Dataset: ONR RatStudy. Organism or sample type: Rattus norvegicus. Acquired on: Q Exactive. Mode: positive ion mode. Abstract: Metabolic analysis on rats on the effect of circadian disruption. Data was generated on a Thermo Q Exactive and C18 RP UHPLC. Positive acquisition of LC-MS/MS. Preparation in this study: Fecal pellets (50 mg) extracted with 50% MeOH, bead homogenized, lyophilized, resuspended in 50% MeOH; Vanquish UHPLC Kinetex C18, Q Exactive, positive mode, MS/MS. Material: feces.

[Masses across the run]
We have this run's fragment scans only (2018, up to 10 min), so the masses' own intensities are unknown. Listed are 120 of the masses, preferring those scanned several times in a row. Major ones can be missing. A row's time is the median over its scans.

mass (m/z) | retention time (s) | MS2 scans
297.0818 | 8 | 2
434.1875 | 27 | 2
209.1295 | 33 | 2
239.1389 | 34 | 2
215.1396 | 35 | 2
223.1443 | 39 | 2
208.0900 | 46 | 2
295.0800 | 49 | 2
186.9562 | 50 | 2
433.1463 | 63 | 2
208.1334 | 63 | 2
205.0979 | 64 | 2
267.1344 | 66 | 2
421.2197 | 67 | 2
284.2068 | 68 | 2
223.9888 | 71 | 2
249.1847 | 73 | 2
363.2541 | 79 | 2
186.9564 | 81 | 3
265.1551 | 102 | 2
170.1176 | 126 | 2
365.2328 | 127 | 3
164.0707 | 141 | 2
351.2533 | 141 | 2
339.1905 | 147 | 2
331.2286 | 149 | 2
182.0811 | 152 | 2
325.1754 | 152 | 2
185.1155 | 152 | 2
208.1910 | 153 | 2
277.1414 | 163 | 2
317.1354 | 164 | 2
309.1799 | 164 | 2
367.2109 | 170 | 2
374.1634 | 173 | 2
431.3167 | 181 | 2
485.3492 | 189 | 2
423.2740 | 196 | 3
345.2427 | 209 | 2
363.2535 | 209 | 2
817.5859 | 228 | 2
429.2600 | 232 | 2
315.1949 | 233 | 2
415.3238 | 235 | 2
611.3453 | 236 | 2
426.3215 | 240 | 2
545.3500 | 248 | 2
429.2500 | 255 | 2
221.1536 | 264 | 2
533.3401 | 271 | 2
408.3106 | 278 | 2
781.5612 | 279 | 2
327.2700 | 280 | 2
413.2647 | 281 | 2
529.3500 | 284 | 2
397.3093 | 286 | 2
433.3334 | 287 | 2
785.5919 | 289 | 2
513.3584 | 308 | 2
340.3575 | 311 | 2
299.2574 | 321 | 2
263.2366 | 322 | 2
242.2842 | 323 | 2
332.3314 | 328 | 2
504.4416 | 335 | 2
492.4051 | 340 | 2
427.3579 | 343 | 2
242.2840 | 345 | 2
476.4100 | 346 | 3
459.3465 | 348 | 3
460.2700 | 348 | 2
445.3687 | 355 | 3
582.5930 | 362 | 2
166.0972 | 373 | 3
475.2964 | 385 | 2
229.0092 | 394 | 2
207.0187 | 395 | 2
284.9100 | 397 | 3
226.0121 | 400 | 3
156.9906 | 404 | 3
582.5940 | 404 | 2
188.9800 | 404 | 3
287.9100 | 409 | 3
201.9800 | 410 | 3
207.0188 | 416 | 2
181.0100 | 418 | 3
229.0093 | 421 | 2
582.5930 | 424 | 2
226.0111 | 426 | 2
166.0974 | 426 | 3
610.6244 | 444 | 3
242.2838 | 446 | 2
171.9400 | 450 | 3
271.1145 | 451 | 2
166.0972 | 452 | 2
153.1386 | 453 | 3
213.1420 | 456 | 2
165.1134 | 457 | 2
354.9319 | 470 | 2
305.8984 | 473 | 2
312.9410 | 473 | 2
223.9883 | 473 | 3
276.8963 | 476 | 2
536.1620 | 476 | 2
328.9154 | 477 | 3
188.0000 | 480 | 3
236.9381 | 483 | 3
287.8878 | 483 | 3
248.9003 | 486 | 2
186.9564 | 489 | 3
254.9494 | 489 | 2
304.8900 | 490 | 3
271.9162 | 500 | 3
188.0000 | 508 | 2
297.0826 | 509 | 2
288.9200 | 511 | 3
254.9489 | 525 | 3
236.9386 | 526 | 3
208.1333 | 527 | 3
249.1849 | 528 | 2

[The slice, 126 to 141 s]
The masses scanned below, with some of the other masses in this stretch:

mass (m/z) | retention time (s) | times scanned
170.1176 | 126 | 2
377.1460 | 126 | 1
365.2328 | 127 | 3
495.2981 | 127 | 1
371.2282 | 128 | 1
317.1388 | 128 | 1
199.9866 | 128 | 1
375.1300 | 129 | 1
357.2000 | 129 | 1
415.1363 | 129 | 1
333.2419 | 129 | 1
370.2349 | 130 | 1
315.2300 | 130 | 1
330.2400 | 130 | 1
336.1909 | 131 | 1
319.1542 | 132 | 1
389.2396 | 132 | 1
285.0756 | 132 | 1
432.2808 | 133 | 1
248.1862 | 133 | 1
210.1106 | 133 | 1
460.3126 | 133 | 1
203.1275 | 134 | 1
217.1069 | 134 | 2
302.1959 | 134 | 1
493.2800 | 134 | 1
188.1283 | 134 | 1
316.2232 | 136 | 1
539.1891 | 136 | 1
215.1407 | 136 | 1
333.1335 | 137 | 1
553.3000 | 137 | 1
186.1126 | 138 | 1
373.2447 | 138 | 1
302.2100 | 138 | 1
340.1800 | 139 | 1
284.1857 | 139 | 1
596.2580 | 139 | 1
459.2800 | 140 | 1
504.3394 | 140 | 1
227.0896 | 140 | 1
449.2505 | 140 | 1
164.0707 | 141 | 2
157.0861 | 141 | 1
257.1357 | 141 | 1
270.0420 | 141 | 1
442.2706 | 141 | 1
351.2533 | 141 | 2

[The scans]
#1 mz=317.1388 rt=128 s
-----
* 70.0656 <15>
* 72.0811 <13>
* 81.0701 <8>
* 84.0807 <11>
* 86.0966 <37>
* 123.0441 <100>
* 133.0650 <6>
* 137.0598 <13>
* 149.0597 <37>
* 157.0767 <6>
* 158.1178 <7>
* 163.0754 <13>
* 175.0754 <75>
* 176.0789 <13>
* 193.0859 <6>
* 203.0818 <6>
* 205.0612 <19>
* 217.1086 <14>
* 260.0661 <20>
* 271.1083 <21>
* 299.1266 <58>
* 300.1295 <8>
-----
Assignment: Formula candidates: C12H22N4O4P+, score 0.10. Low-mass fragments fit 86.0966 C5H12N+, 84.0807 C5H10N+, 81.0701 C6H9+, 72.0811 C4H10N+, 70.0656 C4H8N+.

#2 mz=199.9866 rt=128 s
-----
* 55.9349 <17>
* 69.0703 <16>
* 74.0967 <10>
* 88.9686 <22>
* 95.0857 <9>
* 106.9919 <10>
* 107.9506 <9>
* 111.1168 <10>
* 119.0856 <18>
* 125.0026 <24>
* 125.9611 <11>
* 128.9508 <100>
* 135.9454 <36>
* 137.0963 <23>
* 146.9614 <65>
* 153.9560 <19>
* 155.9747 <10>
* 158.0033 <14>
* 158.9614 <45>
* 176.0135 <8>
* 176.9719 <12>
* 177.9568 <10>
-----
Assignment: Likely inorganic or metal-containing ion. Confidence 0.80.

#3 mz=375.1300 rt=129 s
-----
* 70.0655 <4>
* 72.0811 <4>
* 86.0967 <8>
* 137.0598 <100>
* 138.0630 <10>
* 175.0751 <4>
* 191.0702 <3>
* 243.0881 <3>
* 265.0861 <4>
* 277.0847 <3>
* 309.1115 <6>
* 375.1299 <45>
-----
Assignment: Tentatively Vitamin B2 aldehyde, Cc1cc2nc3c(=O)[nH]c(=O)nc-3n(CC(O)C(O)C(O)C=O)c2cc1C or a related isomer (C17H18N4O6, [M+H]+). Confidence 0.50. Likely class: Pteridines and derivatives. This scan alone may not settle the call.
Assigned peaks: 86.0967 C5H12N+ | 137.0598 C8H9O2+ | 175.0751 C11H11O2+ | 375.1299 C17H19N4O6+ (precursor)
Candidates for C17H18N4O6 [M+H]+, with the chance of each: Vitamin B2 aldehyde, Cc1cc2nc3c(=O)[nH]c(=O)nc-3n(CC(O)C(O)C(O)C=O)c2cc1C, p=0.33 | Cc1cc2nc3c(=O)[nH]c(=O)nc-3n(CC3OC(O)C(O)C3O)c2cc1C, p=0.11 | Cc1cc2nc3c(=O)[nH]c(=O)nc-3n(C3OCC(O)C(O)C3O)c2cc1C, p=0.03 | none of these, p=0.53

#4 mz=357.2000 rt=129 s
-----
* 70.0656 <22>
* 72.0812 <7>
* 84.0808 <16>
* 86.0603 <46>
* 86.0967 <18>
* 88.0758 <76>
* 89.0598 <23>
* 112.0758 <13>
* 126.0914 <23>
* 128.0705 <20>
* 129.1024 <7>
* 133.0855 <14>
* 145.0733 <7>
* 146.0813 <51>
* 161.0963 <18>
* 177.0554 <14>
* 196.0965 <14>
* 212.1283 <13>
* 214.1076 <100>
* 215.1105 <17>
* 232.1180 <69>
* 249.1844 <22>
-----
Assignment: Formula candidates: C17H29N2O6+, score 0.09. Low-mass fragments fit 146.0813 C6H12NO3+, 89.0598 C4H9O2+, 88.0758 C4H10NO+, 86.0967 C5H12N+, 86.0603 C4H8NO+, 84.0808 C5H10N+, 72.0812 C4H10N+, 70.0656 C4H8N+.

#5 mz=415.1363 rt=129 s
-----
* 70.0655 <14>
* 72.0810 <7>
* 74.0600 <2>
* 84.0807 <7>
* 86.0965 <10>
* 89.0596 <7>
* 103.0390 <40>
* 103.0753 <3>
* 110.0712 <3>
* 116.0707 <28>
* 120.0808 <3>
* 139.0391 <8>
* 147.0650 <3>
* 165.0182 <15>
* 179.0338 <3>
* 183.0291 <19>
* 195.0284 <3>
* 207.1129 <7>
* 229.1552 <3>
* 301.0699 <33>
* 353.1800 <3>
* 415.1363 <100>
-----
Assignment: Formula candidates: C17H23N2O10+, score 0.17. Low-mass fragments fit 120.0808 C8H10N+, 116.0707 C5H10NO2+, 103.0390 C4H7O3+, 89.0596 C4H9O2+, 86.0965 C5H12N+, 84.0807 C5H10N+, 74.0600 C3H8NO+, 72.0810 C4H10N+, 70.0655 C4H8N+.

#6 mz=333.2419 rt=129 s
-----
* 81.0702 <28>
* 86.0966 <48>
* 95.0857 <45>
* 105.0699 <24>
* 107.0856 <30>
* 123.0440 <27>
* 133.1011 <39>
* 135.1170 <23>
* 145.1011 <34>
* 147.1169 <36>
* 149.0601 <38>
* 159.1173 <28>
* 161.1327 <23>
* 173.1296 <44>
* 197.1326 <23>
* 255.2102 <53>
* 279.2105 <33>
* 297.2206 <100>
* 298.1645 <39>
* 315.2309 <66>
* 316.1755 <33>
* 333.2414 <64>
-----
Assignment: Neutral losses: H2O to 315.2309, 2 H2O to 297.2206, 3 H2O to 279.2105. Low-mass fragments fit 161.1327 C12H17+, 159.1173 C12H15+, 147.1169 C11H15+, 145.1011 C11H13+, 135.1170 C10H15+, 133.1011 C10H13+, 107.0856 C8H11+, 105.0699 C8H9+, 95.0857 C7H11+, 86.0966 C5H12N+, 81.0702 C6H9+.

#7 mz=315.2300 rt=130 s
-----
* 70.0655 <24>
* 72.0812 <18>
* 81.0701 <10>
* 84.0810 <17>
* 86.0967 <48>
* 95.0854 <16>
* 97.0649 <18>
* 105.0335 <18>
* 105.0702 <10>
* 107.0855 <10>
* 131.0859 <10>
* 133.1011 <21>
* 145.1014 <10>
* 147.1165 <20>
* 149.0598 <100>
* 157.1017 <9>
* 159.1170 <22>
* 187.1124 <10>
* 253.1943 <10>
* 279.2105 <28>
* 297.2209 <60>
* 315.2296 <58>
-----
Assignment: Neutral losses: H2O to 297.2209, 2 H2O to 279.2105. Low-mass fragments fit 159.1170 C12H15+, 147.1165 C11H15+, 145.1014 C11H13+, 133.1011 C10H13+, 131.0859 C10H11+, 107.0855 C8H11+, 105.0702 C8H9+, 95.0854 C7H11+, 86.0967 C5H12N+, 84.0810 C5H10N+, 81.0701 C6H9+, 72.0812 C4H10N+, 70.0655 C4H8N+.

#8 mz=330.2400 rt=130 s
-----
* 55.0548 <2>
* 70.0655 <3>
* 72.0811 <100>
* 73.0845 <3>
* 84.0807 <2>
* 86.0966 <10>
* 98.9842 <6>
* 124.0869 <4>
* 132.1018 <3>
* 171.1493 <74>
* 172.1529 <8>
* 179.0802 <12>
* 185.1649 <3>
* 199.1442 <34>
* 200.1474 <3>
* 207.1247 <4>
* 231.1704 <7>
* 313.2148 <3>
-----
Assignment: Likely formula C16H31N3O4 ([M+H]+, ion C16H32N3O4+). Confidence 0.98.
Assigned peaks: 72.0811 C4H10N+ | 86.0966 C5H12N+ | 171.1493 C9H19N2O+ | 179.0802 C9H11N2O2+ | 199.1442 C10H19N2O2+ | 231.1704 C11H23N2O3+ (loss of C5H9NO)
Candidates for C16H31N3O4 [M+H]+, with the chance of each: Val-Val-Leu, CC(C)CC(NC(=O)C(NC(=O)C(N)C(C)C)C(C)C)C(=O)O, p=0.29 | Val-Val-Ile, CCC(C)C(NC(=O)C(NC(=O)C(N)C(C)C)C(C)C)C(=O)O, p=0.18 | none of these, p=0.53

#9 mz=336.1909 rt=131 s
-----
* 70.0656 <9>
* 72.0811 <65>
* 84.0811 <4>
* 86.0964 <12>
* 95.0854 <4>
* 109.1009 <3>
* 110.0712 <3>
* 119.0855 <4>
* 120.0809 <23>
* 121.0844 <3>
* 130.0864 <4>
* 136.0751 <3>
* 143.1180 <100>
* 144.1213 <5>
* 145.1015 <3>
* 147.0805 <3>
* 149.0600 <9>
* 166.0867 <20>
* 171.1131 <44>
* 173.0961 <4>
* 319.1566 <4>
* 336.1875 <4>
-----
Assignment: Tentatively Ala-Val-Phe, CC(N)C(=O)NC(C(=O)NC(Cc1ccccc1)C(=O)O)C(C)C or a related isomer (C17H25N3O4, [M+H]+). Confidence 0.53. Likely class: Polypeptides.
Assigned peaks: 70.0656 C4H8N+ | 72.0811 C4H10N+ | 84.0811 C5H10N+ | 86.0964 C5H12N+ | 119.0855 C9H11+ | 120.0809 C8H10N+ | 143.1180 C7H15N2O+ | 149.0600 C9H9O2+ | 166.0867 C9H12NO2+ | 171.1131 C8H15N2O2+
Candidates for C17H25N3O4 [M+H]+, with the chance of each: Ala-Val-Phe, CC(N)C(=O)NC(C(=O)NC(Cc1ccccc1)C(=O)O)C(C)C, p=0.25 | Val-Ala-Phe, CC(NC(=O)C(N)C(C)C)C(=O)NC(Cc1ccccc1)C(=O)O, p=0.07 | none of these, p=0.68

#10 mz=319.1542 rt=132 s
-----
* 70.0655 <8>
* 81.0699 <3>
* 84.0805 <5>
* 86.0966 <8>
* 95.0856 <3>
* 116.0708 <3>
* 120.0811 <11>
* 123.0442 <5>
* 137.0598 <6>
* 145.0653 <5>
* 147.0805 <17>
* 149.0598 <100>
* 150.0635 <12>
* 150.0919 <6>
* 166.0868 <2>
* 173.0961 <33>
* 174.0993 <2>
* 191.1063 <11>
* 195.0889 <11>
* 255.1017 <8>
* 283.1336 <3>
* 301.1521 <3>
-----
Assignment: Neutral losses: C6H10O4 to 173.0961. Low-mass fragments fit 150.0919 C9H12NO+, 120.0811 C8H10N+, 86.0966 C5H12N+, 84.0805 C5H10N+, 70.0655 C4H8N+.

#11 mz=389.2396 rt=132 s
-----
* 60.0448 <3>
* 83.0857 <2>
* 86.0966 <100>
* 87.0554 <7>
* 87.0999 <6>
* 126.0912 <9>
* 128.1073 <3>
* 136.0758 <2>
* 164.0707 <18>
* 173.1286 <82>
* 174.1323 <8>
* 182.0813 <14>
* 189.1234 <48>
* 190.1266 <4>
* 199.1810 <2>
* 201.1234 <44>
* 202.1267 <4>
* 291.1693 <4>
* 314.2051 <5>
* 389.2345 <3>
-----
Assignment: Likely formula C17H32N4O6 ([M+H]+, ion C17H33N4O6+). Confidence 0.97. Likely class: Polypeptides.
Assigned peaks: 86.0966 C5H12N+ | 87.0554 C3H7N2O+ | 126.0912 C7H12NO+ | 164.0707 C9H10NO2+ | 173.1286 C8H17N2O2+ | 182.0813 C9H12NO3+ | 189.1234 C8H17N2O3+ | 201.1234 C9H17N2O3+ | 291.1693 C16H23N2O3+ | 314.2051 C15H28N3O4+ (loss of C2H5NO2)
Candidates for C17H32N4O6 [M+H]+, with the chance of each: CC(C)CC(NC(=O)C(N)CO)C(=O)NC(CC(C)C)C(=O)NCC(=O)O (in silico), p=0.12 | CCC(C)C(NC(=O)C(N)CO)C(=O)NC(CC(C)C)C(=O)NCC(=O)O (in silico), p=0.03 | none of these, p=0.85

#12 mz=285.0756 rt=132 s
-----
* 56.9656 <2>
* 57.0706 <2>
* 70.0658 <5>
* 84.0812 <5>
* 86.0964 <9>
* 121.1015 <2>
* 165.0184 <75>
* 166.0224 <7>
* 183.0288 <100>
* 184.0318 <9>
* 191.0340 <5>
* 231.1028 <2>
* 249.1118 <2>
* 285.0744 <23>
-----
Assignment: Composition C16H13O5+; not identified further. Confidence 1.00.
Assigned peaks: 165.0184 C8H5O4+ | 183.0288 C8H7O5+ | 191.0340 C10H7O4+ (loss of C6H6O) | 285.0744 C16H13O5+ (precursor)

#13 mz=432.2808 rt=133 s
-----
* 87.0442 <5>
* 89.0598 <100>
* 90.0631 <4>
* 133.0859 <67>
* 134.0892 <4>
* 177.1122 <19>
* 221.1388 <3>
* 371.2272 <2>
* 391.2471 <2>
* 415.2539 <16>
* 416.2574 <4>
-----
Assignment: Likely Nonaethylene glycol, OCCOCCOCCOCCOCCOCCOCCOCCOCCO (C18H38O10, [M+NH4]+). Confidence 0.88. Likely class: Organooxygen compounds.
Assigned peaks: 87.0442 C4H7O2+ | 89.0598 C4H9O2+ (piece *CCOCCO) | 133.0859 C6H13O3+ (piece *CCOCCOCCO) | 177.1122 C8H17O4+ (piece *CCOCCOCCOCCO) | 415.2539 C18H39O10+ (loss of NH3)
Candidates for C18H38O10 [M+NH4]+, with the chance of each: Nonaethylene glycol, OCCOCCOCCOCCOCCOCCOCCOCCOCCO, p=0.88 | none of these, p=0.12

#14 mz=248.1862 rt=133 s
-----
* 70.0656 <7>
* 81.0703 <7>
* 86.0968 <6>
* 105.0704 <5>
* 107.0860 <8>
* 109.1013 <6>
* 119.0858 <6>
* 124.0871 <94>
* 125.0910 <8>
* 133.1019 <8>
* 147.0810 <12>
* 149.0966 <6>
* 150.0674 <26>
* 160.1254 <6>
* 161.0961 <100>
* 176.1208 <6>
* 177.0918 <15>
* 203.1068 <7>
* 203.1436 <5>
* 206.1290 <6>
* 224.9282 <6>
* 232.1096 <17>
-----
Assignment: Formula candidates: C12H26NO4+, score 0.18. Low-mass fragments fit 86.0968 C5H12N+, 70.0656 C4H8N+.

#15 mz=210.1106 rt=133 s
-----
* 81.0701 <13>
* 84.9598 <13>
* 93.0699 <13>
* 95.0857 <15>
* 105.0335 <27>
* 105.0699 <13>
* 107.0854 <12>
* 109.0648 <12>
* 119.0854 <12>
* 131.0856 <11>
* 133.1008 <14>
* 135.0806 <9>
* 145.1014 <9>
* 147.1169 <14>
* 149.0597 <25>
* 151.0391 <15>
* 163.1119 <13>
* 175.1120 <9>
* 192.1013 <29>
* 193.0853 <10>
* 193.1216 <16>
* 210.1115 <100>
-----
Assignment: Likely formula C11H15NO3 ([M+H]+, ion C11H16NO3+). This scan alone may not settle the call. Confidence 0.84.
Assigned peaks: 81.0701 C6H9+ | 93.0699 C7H9+ | 95.0857 C7H11+ | 105.0335 C7H5O+ | 105.0699 C8H9+ | 107.0854 C8H11+ | 109.0648 C7H9O+ | 119.0854 C9H11+ (loss of C2H5NO3) | 131.0856 C10H11+ (loss of CH5NO3) | 133.1008 C10H13+ (loss of CH3NO3) | 135.0806 C9H11O+ (loss of C2H5NO2) | 149.0597 C9H9O2+ (loss of C2H7NO) | 151.0391 C8H7O3+ (loss of C3H9N) | 192.1013 C11H14NO2+ (loss of H2O) | 193.0853 C11H13O3+ (loss of NH3) | 210.1115 C11H16NO3+ (precursor)
Candidates for C11H15NO3 [M+H]+, with the chance of each: N,N-bis(2-hydroxyethyl)benzamide, O=C(c1ccccc1)N(CCO)CCO, p=0.47 | none of these, p=0.53

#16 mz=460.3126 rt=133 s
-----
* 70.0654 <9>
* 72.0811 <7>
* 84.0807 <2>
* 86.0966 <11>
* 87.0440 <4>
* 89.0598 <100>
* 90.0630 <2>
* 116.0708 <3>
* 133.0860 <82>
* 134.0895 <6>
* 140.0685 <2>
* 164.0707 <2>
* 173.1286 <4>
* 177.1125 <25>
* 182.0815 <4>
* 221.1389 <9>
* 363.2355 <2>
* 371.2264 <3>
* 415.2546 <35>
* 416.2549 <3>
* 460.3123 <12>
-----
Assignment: Likely formula C20H42O10 ([M+NH4]+, ion C20H46NO10+). Confidence 0.80. Likely class: Organooxygen compounds.
Assigned peaks: 89.0598 C4H9O2+ | 133.0860 C6H13O3+ | 177.1125 C8H17O4+ | 221.1389 C10H21O5+ | 415.2546 C18H39O10+ (loss of C2H7N) | 460.3123 C20H46NO10+ (precursor)

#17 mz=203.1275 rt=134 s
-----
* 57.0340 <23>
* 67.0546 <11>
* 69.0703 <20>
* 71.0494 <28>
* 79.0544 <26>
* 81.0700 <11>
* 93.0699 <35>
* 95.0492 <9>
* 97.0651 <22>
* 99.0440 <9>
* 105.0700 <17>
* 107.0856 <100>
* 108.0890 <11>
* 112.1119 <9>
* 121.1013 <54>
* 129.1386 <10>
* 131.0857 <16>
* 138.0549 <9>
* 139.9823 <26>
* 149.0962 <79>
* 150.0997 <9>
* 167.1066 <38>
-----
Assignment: Likely formula C10H18O4 ([M+H]+, ion C10H19O4+). Confidence 0.95.
Assigned peaks: 57.0340 C3H5O+ | 67.0546 C5H7+ | 69.0703 C5H9+ | 71.0494 C4H7O+ | 79.0544 C6H7+ | 81.0700 C6H9+ | 93.0699 C7H9+ | 95.0492 C6H7O+ | 97.0651 C6H9O+ | 99.0440 C5H7O2+ | 105.0700 C8H9+ | 107.0856 C8H11+ | 121.1013 C9H13+ | 131.0857 C10H11+ | 149.0962 C10H13O+ (loss of 3 H2O) | 167.1066 C10H15O2+ (loss of 2 H2O)

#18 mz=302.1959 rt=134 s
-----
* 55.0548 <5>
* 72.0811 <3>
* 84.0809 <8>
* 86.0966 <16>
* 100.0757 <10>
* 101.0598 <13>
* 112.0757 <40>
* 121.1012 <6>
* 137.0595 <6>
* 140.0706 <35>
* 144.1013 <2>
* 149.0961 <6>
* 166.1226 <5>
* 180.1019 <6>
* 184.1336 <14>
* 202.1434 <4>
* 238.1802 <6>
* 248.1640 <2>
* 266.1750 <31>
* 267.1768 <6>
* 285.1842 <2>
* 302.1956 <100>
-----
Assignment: Likely formula C15H27NO5 ([M+H]+, ion C15H28NO5+). Confidence 0.89.
Assigned peaks: 55.0548 C4H7+ | 72.0811 C4H10N+ | 84.0809 C5H10N+ | 86.0966 C5H12N+ | 100.0757 C5H10NO+ | 101.0598 C5H9O2+ | 112.0757 C6H10NO+ | 121.1012 C9H13+ | 137.0595 C8H9O2+ | 140.0706 C7H10NO2+ | 144.1013 C7H14NO2+ | 149.0961 C10H13O+ | 166.1226 C10H16NO+ | 184.1336 C10H18NO2+ | 202.1434 C10H20NO3+ | 238.1802 C14H24NO2+ (loss of CH2O2 + H2O) | 248.1640 C15H22NO2+ (loss of 3 H2O) | 266.1750 C15H24NO3+ (loss of 2 H2O) | 302.1956 C15H28NO5+ (precursor)

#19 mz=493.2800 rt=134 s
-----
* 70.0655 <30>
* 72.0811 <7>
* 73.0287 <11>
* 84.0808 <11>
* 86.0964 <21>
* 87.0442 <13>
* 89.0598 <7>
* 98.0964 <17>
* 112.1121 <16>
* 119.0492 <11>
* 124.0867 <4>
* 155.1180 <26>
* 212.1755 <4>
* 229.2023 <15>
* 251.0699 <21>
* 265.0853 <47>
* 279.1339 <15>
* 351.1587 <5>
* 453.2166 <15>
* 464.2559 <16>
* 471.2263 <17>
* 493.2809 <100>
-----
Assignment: Best ion formula, uncertain: C28H37N4O4+. Confidence 0.66.
Assigned peaks: 70.0655 C4H8N+ | 72.0811 C4H10N+ | 73.0287 C3H5O2+ | 84.0808 C5H10N+ | 86.0964 C5H12N+ | 87.0442 C4H7O2+ | 98.0964 C6H12N+ | 112.1121 C7H14N+ | 119.0492 C8H7O+ | 124.0867 C6H10N3+ | 155.1180 C8H15N2O+ | 212.1755 C11H22N3O+ | 229.2023 C11H25N4O+ | 251.0699 C16H11O3+ | 265.0853 C17H13O3+ | 279.1339 C14H19N2O4+ | 351.1587 C22H23O4+ | 464.2559 C27H34N3O4+ (loss of CH3N) | 493.2809 C28H37N4O4+ (precursor)
Candidates for C28H36N4O4 [M+H]+, with the chance of each: O=C1C2c3cc(ccc3OC2c2ccc(O)cc2)C2CC(O)=NCCCN1CCCCNCCCN2, p=0.39 | none of these, p=0.61

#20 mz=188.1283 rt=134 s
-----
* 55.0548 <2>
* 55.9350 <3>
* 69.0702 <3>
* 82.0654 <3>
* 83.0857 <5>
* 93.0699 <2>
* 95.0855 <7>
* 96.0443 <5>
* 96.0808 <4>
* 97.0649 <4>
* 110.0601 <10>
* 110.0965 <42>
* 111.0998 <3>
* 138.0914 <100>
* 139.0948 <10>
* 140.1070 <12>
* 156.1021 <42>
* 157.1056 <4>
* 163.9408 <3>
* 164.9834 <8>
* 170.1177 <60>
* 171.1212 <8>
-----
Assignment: Likely formula C9H17NO3 ([M+H]+, ion C9H18NO3+). Confidence 0.99.
Assigned peaks: 83.0857 C6H11+ | 95.0855 C7H11+ (loss of C2H7NO3) | 96.0443 C5H6NO+ | 96.0808 C6H10N+ (loss of C3H8O3) | 110.0601 C6H8NO+ | 110.0965 C7H12N+ (loss of C2H6O3) | 138.0914 C8H12NO+ | 140.1070 C8H14NO+ (loss of CH4O2) | 156.1021 C8H14NO2+ (loss of CH4O) | 170.1177 C9H16NO2+ (loss of H2O)

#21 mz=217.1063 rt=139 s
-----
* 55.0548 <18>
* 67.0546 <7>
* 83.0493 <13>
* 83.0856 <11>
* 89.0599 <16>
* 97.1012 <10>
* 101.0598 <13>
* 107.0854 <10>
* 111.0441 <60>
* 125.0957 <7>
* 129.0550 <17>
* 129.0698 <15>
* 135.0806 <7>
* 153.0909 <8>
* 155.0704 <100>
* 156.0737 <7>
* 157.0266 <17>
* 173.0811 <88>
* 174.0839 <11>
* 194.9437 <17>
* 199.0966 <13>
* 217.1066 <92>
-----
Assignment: Tentatively Lactone G (AA-DEG), O=C1CCCCC(=O)OCCOCCO1 or a related isomer (C10H16O5, [M+H]+). Confidence 0.60.
Assigned peaks: 55.0548 C4H7+ | 67.0546 C5H7+ | 83.0493 C5H7O+ | 83.0856 C6H11+ | 89.0599 C4H9O2+ | 97.1012 C7H13+ | 101.0598 C5H9O2+ | 107.0854 C8H11+ | 111.0441 C6H7O2+ | 125.0957 C8H13O+ (loss of C2H4O4) | 129.0550 C6H9O3+ (loss of C4H8O2) | 135.0806 C9H11O+ | 153.0909 C9H13O2+ (loss of CH2O2 + H2O) | 155.0704 C8H11O3+ (loss of C2H6O2) | 173.0811 C8H13O4+ (loss of C2H4O) | 199.0966 C10H15O4+ (loss of H2O) | 217.1066 C10H17O5+ (precursor)
Candidates for C10H16O5 [M+H]+, with the chance of each: Lactone G (AA-DEG), O=C1CCCCC(=O)OCCOCCO1, p=0.48 | none of these, p=0.52

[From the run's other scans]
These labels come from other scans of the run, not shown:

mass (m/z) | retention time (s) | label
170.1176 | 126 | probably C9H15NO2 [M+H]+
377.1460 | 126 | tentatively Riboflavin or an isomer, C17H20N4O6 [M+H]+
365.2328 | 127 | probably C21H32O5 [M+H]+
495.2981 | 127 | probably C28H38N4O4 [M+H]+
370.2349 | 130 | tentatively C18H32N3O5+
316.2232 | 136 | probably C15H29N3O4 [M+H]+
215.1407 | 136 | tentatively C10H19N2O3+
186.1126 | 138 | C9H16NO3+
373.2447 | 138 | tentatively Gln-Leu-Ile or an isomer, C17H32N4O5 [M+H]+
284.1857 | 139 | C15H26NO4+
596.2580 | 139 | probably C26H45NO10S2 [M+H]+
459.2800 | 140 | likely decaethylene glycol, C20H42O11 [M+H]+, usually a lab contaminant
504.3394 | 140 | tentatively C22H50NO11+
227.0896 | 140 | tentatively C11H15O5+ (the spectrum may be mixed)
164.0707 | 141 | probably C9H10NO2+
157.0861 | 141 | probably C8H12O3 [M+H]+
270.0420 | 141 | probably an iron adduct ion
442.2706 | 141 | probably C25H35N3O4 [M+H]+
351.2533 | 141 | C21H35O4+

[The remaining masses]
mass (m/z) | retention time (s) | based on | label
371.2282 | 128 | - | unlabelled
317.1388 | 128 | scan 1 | unlabelled
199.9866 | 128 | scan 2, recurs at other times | probably an inorganic or metal-containing ion (perhaps background, or a peak's tail)
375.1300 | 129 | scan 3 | tentatively Vitamin B2 aldehyde or an isomer, C17H18N4O6 [M+H]+
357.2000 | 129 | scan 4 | unlabelled
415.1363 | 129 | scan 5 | unlabelled
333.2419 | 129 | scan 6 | unlabelled
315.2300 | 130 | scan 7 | unlabelled
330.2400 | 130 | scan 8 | probably C16H31N3O4 [M+H]+
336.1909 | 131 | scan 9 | tentatively Ala-Val-Phe or an isomer, C17H25N3O4 [M+H]+
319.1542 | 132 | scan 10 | unlabelled
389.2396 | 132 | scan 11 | probably C17H32N4O6 [M+H]+
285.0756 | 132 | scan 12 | C16H13O5+
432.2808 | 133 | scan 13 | likely Nonaethylene glycol, C18H38O10 [M+NH4]+, usually a lab contaminant
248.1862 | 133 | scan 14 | unlabelled
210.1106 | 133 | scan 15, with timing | probably C11H15NO3 [M+H]+, though it may just be [M+Na]+ of the molecule that gives 188.1283 (C9H17NO3)
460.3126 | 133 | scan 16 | probably C20H42O10 [M+NH4]+
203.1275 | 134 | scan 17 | probably C10H18O4 [M+H]+
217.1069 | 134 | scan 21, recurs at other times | tentatively Lactone G (AA-DEG) or an isomer, C10H16O5 [M+H]+, usually a lab contaminant (perhaps background, or a peak's tail)
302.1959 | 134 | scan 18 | probably C15H27NO5 [M+H]+
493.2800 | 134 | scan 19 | tentatively C28H37N4O4+
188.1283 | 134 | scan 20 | probably C9H17NO3 [M+H]+
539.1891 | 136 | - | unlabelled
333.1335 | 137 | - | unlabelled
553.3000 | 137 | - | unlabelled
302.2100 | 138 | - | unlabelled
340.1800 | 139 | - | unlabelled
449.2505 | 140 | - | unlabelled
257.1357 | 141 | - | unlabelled